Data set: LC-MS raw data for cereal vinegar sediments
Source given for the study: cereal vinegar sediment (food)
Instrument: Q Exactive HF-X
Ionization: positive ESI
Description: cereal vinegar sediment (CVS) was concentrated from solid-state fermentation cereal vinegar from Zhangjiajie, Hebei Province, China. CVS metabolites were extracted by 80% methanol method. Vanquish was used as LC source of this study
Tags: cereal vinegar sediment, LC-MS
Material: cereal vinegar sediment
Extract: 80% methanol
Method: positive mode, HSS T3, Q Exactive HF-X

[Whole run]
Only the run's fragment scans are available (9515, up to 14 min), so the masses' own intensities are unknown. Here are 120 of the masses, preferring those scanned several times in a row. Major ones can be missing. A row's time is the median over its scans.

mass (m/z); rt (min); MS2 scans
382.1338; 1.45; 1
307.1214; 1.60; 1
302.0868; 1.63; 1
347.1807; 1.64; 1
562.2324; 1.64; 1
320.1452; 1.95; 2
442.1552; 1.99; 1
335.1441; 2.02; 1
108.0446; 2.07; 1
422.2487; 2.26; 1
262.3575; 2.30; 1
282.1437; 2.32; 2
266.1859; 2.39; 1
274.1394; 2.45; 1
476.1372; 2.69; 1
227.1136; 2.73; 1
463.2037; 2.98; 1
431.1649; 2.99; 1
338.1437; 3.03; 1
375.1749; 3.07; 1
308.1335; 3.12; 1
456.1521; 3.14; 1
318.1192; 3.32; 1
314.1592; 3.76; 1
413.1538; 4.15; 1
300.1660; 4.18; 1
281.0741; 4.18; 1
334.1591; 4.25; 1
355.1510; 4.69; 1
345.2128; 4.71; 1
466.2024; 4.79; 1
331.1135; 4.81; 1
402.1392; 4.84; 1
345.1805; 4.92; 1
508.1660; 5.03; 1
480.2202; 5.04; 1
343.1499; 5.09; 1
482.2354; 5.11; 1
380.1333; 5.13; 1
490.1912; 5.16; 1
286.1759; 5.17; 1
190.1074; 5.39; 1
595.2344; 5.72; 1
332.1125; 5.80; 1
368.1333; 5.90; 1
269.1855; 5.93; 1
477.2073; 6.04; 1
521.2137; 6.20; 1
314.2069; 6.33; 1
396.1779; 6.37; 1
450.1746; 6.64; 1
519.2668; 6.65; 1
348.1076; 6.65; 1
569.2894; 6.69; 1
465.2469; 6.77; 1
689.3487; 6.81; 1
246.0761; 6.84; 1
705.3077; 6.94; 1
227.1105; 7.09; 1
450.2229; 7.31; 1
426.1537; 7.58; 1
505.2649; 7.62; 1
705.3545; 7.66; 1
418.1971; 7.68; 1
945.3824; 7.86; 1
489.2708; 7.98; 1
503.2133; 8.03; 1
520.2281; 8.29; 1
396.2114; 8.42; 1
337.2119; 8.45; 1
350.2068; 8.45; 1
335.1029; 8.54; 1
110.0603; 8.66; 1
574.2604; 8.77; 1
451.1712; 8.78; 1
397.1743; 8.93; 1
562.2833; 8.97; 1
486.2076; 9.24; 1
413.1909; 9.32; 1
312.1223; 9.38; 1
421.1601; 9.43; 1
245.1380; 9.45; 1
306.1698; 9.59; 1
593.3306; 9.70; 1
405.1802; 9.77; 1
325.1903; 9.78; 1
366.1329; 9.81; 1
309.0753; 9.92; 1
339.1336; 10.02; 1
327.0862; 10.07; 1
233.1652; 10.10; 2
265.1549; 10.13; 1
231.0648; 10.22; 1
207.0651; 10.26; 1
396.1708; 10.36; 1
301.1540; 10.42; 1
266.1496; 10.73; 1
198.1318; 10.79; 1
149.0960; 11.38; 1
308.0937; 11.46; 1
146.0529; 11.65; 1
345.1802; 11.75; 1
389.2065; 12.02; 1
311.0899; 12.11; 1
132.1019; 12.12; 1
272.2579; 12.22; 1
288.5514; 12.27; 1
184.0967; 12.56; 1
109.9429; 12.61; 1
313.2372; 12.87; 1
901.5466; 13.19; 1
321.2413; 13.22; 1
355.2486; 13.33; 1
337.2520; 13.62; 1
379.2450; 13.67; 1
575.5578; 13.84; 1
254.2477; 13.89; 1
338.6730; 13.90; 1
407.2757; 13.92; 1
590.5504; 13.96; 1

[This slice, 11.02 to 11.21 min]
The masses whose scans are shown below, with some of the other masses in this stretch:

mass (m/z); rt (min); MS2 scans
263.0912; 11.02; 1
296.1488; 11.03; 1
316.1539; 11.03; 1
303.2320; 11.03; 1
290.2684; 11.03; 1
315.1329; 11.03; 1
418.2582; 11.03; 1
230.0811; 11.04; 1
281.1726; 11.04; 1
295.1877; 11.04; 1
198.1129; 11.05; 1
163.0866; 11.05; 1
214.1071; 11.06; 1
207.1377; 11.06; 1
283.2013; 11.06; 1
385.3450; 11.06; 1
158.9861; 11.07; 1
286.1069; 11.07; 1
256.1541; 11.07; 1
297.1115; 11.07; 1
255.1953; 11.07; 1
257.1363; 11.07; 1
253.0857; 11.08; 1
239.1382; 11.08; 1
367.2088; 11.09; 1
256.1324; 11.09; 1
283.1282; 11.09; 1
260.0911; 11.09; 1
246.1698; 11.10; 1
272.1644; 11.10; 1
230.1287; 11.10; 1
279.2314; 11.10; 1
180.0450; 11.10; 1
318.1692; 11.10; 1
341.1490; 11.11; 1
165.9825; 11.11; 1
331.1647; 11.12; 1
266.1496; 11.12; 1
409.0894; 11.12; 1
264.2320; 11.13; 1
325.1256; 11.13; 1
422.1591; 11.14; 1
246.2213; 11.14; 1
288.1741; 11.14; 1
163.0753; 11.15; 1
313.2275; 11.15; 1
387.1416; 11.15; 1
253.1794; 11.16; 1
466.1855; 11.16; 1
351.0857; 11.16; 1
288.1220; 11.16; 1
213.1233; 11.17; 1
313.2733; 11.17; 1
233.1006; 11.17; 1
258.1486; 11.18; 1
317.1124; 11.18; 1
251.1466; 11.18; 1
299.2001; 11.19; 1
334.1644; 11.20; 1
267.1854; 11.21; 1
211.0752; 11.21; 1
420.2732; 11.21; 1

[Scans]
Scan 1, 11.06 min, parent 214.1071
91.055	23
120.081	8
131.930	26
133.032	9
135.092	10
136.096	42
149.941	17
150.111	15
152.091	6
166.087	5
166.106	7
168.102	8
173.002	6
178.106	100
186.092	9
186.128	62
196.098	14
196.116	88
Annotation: Best ion formula, uncertain: C10H16NO4+. A better scan would help confirm this.

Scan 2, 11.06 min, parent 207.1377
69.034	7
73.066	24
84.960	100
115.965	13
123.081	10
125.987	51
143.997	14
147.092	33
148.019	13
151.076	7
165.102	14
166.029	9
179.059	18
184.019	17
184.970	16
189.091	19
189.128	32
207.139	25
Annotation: Best ion formula, uncertain: C13H19O2+. Much of the strong signal is not assigned to this ion.

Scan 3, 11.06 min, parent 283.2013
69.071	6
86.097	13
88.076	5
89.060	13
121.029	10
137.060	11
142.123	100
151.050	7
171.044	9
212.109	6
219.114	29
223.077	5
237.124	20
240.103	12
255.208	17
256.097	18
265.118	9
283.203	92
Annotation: Ion C15H27N2O3+, likely [M+H]+ of C15H26N2O3; structure open. A better scan would help confirm this. (p = 0.71).
Assigned peaks: 69.071 C5H9+; 86.097 C5H12N+; 88.076 C4H10NO+; 121.029 C7H5O2+; 137.060 C8H9O2+; 142.123 C8H16NO+; 151.050 C7H7N2O2+; 255.208 C14H27N2O2+; 283.203 precursor

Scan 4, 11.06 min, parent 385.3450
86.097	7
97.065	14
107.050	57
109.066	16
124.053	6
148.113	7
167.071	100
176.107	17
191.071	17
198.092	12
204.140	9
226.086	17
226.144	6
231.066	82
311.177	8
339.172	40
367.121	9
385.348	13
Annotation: Fragments with one fitting formula: 148.113 C10H14N+, 109.066 C7H9O+, 107.050 C7H7O+, 97.065 C6H9O+, 86.097 C5H12N+. No formula scored well. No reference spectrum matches.

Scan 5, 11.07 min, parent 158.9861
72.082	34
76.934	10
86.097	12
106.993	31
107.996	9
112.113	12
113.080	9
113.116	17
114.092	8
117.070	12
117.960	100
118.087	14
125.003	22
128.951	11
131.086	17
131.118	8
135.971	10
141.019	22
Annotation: No formula scored well. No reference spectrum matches.

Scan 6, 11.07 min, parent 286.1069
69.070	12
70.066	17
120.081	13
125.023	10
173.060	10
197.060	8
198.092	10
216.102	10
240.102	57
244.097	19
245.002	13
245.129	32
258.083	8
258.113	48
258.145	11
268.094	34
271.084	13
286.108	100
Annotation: Ion formula C16H16NO4+; adduct and structure open.

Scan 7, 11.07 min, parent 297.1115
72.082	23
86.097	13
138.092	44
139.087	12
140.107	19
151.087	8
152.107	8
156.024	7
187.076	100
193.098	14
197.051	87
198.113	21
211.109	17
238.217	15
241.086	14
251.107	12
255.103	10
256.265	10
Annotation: Mass differences fit CH2O2 to 251.107. Fragments with one fitting formula: 152.107 C9H14NO+, 151.087 C8H11N2O+, 140.107 C8H14NO+, 139.087 C7H11N2O+, 138.092 C8H12NO+, 86.097 C5H12N+, 72.082 C4H10N+. No formula scored well. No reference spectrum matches.

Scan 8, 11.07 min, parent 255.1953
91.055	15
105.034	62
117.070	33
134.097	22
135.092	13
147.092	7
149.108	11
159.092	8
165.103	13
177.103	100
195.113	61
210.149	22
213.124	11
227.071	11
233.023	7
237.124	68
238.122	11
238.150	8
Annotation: Ion formula C15H27O3+; adduct and structure open. This ion alone may not settle the call. Much of the strong signal is not assigned to this ion.

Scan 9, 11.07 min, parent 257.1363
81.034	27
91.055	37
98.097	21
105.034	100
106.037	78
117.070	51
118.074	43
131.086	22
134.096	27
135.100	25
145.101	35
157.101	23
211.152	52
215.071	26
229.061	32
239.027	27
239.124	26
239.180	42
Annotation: Ion formula C16H18NO2+; adduct and structure open. What was isolated is the M+1 isotope of that ion.

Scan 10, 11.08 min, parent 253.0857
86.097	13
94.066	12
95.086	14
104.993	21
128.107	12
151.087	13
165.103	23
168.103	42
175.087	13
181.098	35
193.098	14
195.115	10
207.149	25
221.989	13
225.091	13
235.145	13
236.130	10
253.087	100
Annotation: Mass differences fit CO to 225.091. Fragments with one fitting formula: 151.087 C8H11N2O+, 128.107 C7H14NO+, 95.086 C7H11+, 94.066 C6H8N+, 86.097 C5H12N+. Often a marker: 86.097 (leucine or isoleucine immonium); isomers are possible. No formula scored well. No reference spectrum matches.

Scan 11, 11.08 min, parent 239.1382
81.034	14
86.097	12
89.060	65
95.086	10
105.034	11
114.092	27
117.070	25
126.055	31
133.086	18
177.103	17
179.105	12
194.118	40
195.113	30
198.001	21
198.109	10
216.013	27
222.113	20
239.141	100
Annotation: Best ion formula, uncertain: C12H19N2O3+. A better scan would help confirm this. (p = 0.77).
Assigned peaks: 81.034 C5H5O+; 86.097 C5H12N+; 95.086 C7H11+; 105.034 C7H5O+; 114.092 C6H12NO+; 117.070 C9H9+; 126.055 C6H8NO2+; 177.103 C10H13N2O+; 194.118 C11H16NO2+; 195.113 C10H15N2O2+; 222.113 C12H16NO3+; 239.141 precursor

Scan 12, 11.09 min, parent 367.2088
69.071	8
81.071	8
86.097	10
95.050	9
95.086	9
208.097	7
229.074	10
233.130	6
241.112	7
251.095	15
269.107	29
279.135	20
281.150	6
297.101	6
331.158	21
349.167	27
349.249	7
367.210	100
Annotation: Fragments with one fitting formula: 95.086 C7H11+, 95.050 C6H7O+, 86.097 C5H12N+, 69.071 C5H9+. Often a marker: 86.097 (leucine or isoleucine immonium); isomers are possible. No formula scored well. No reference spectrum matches.

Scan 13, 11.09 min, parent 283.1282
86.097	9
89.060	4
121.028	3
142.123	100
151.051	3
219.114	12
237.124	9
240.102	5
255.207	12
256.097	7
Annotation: Formula only (level 4): C13H18N2O5, [M+H]+.
Assigned peaks: 86.097 C5H12N+; 142.123 C8H16NO+; 219.114 C12H15N2O2+; 237.124 C12H17N2O3+

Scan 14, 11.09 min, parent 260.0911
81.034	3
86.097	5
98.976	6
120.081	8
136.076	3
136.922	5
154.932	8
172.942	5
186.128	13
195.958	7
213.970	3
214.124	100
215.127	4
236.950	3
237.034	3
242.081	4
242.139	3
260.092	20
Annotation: Best ion formula, uncertain: C14H14NO4+. Much of the strong signal is not assigned to this ion.

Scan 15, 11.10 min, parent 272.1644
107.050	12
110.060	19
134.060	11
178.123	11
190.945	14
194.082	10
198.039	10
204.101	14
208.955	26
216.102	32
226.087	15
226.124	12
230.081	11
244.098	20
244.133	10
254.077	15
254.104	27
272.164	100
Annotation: Ion C17H22NO2+, likely [M+H]+ of C17H21NO2; structure open.

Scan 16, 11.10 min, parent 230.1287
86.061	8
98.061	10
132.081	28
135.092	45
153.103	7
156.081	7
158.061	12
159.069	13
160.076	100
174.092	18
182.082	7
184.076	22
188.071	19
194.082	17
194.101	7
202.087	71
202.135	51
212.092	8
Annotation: Mass differences fit CO to 202.135. Fragments with one fitting formula: 156.081 C11H10N+, 153.103 C8H13N2O+, 135.092 C8H11N2+, 132.081 C9H10N+, 98.061 C5H8NO+, 86.061 C4H8NO+. No formula scored well. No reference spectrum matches.

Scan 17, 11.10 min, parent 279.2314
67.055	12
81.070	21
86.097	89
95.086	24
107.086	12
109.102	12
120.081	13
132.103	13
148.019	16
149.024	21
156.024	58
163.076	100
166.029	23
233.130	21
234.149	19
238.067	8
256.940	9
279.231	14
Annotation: Fragments with one fitting formula: 109.102 C8H13+, 107.086 C8H11+, 95.086 C7H11+, 86.097 C5H12N+, 81.070 C6H9+, 67.055 C5H7+. Often a marker: 86.097 (leucine or isoleucine immonium); isomers are possible. No formula scored well. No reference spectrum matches.

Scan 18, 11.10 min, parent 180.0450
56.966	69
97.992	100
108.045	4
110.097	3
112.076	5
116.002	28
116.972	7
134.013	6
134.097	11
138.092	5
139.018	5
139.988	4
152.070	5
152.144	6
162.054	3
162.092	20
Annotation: Likely calcium adduct ion: CaC6H10N3O+. (p = 0.94)

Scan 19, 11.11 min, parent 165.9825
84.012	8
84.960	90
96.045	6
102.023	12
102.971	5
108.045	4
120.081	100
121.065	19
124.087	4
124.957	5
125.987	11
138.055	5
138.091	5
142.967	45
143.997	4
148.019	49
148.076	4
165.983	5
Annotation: No formula scored well. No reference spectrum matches.

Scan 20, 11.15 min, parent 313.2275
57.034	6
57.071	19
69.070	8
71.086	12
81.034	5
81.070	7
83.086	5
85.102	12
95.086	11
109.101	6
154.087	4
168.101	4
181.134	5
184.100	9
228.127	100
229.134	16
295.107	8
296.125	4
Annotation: Fragments with one fitting formula: 109.101 C8H13+, 95.086 C7H11+, 85.102 C6H13+, 81.070 C6H9+, 81.034 C5H5O+, 71.086 C5H11+, 69.070 C5H9+, 57.034 C3H5O+. Candidate ion formulas, none certain: C20H29N2O+ 0.40. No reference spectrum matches.

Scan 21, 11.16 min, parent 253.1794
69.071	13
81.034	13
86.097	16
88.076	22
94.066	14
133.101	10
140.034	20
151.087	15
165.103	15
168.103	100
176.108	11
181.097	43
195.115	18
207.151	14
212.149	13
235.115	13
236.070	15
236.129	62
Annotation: Fragments with one fitting formula: 133.101 C10H13+, 88.076 C4H10NO+, 86.097 C5H12N+, 81.034 C5H5O+, 69.071 C5H9+. Often a marker: 86.097 (leucine or isoleucine immonium); isomers are possible. No formula scored well. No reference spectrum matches.

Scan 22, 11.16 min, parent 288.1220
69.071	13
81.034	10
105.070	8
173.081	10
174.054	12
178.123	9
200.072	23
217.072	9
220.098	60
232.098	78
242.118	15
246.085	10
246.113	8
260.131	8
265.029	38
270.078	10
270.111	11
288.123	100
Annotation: Mass differences fit C2H2O to 246.113, CH2O2 to 242.118. Fragments with one fitting formula: 105.070 C8H9+, 81.034 C5H5O+. No formula scored well. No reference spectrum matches.

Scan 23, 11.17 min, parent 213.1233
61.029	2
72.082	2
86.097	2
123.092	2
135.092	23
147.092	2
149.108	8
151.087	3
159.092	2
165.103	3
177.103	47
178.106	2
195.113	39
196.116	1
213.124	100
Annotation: Ion C10H17N2O3+, likely [M+H]+ of C10H16N2O3; structure open. (p = 0.99).
Assigned peaks: 61.029 C2H5O2+; 135.092 C8H11N2+; 149.108 C9H13N2+; 151.087 C8H11N2O+; 165.103 C9H13N2O+; 177.103 C10H13N2O+; 195.113 C10H15N2O2+; 213.124 precursor
Structure candidates for C10H16N2O3 [M+H]+, most likely first: Cc1cnc(C)c(CC(O)C(O)CO)n1 (in silico): 0.08; 4-(5,6-dimethylpyrazin-2-yl)butane-1,2,3-triol, Cc1ncc(CC(O)C(O)CO)nc1C: 0.07; Cc1cnc(CC(O)C(O)CO)c(C)n1 (in silico): 0.04; none of these: 0.81

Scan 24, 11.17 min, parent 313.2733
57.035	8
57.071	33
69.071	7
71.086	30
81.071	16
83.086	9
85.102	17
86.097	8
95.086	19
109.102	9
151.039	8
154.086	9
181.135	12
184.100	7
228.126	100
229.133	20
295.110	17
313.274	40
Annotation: Best ion formula, uncertain: C19H37O3+.

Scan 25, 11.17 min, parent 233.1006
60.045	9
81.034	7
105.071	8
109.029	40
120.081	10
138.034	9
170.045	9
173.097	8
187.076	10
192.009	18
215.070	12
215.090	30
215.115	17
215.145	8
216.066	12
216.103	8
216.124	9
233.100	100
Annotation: Fragments with one fitting formula: 81.034 C5H5O+, 60.045 C2H6NO+. No formula scored well. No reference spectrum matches.

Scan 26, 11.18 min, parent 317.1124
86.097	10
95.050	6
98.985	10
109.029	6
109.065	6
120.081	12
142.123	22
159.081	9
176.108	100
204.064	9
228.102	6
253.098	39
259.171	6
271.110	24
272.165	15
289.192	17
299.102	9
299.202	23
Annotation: Ion C16H17N2O5+, likely [M+H]+ of C16H16N2O5; structure open. (p = 0.82).
Assigned peaks: 95.050 C6H7O+; 109.029 C6H5O2+; 109.065 C7H9O+; 120.081 C8H10N+; 159.081 C11H11O+; 176.108 C11H14NO+; 253.098 C15H13N2O2+; 271.110 C15H15N2O3+

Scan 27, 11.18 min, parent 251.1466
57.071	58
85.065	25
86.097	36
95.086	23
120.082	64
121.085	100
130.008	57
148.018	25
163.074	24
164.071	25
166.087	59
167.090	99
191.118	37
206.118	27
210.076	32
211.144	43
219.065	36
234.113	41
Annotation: Fragments with one fitting formula: 95.086 C7H11+, 86.097 C5H12N+, 85.065 C5H9O+, 57.071 C4H9+. Often a marker: 86.097 (leucine or isoleucine immonium); isomers are possible. No formula scored well. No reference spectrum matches.

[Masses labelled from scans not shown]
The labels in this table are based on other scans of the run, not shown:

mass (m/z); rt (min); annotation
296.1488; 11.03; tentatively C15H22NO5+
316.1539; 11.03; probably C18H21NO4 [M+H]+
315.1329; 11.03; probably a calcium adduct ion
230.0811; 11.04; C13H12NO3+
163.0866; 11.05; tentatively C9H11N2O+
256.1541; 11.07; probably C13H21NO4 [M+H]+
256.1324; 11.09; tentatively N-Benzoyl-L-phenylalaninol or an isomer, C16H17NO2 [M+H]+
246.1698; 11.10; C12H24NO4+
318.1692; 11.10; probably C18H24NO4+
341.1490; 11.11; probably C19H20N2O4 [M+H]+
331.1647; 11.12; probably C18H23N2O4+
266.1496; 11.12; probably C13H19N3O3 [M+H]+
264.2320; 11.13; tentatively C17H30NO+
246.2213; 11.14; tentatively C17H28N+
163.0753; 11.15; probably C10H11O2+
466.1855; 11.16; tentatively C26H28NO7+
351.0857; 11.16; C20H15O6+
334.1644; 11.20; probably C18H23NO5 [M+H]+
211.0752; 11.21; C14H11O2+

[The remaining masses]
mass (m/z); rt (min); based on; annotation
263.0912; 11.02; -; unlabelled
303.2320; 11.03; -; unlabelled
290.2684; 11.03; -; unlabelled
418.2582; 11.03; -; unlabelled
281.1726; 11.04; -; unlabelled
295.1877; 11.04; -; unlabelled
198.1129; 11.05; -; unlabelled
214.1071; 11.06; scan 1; tentatively C10H16NO4+
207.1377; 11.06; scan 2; tentatively C13H19O2+ (the spectrum may be mixed)
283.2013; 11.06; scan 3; probably C15H26N2O3 [M+H]+
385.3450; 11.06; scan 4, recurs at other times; unlabelled (perhaps background, or a peak's tail)
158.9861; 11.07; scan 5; unlabelled
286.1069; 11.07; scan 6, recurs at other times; probably C16H16NO4+ (perhaps background, or a peak's tail)
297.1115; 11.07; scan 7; unlabelled
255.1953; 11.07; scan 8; probably C15H27O3+ (the spectrum may be mixed)
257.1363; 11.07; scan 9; perhaps an isotope peak of C16H18NO2+
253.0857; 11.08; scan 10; unlabelled
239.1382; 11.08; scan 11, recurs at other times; tentatively C12H19N2O3+ (perhaps background, or a peak's tail)
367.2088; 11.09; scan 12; unlabelled
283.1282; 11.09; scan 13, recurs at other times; probably C13H18N2O5 [M+H]+ (perhaps background, or a peak's tail)
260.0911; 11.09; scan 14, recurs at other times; tentatively C14H14NO4+ (the spectrum may be mixed) (perhaps background, or a peak's tail)
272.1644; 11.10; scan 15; probably C17H21NO2 [M+H]+
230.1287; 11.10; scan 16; unlabelled
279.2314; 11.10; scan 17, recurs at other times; unlabelled (perhaps background, or a peak's tail)
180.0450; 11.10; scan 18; probably a calcium adduct ion
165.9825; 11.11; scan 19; unlabelled
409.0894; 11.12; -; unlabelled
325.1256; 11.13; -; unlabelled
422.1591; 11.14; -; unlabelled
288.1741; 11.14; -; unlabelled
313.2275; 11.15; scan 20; unlabelled
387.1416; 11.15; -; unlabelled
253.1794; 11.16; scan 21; unlabelled
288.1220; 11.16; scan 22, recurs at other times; unlabelled (perhaps background, or a peak's tail)
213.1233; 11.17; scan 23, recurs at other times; probably C10H16N2O3 [M+H]+ (perhaps background, or a peak's tail)
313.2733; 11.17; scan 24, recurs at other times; tentatively C19H37O3+ (perhaps background, or a peak's tail)
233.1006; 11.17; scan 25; unlabelled
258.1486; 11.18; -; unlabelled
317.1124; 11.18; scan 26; probably C16H16N2O5 [M+H]+
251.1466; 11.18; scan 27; unlabelled
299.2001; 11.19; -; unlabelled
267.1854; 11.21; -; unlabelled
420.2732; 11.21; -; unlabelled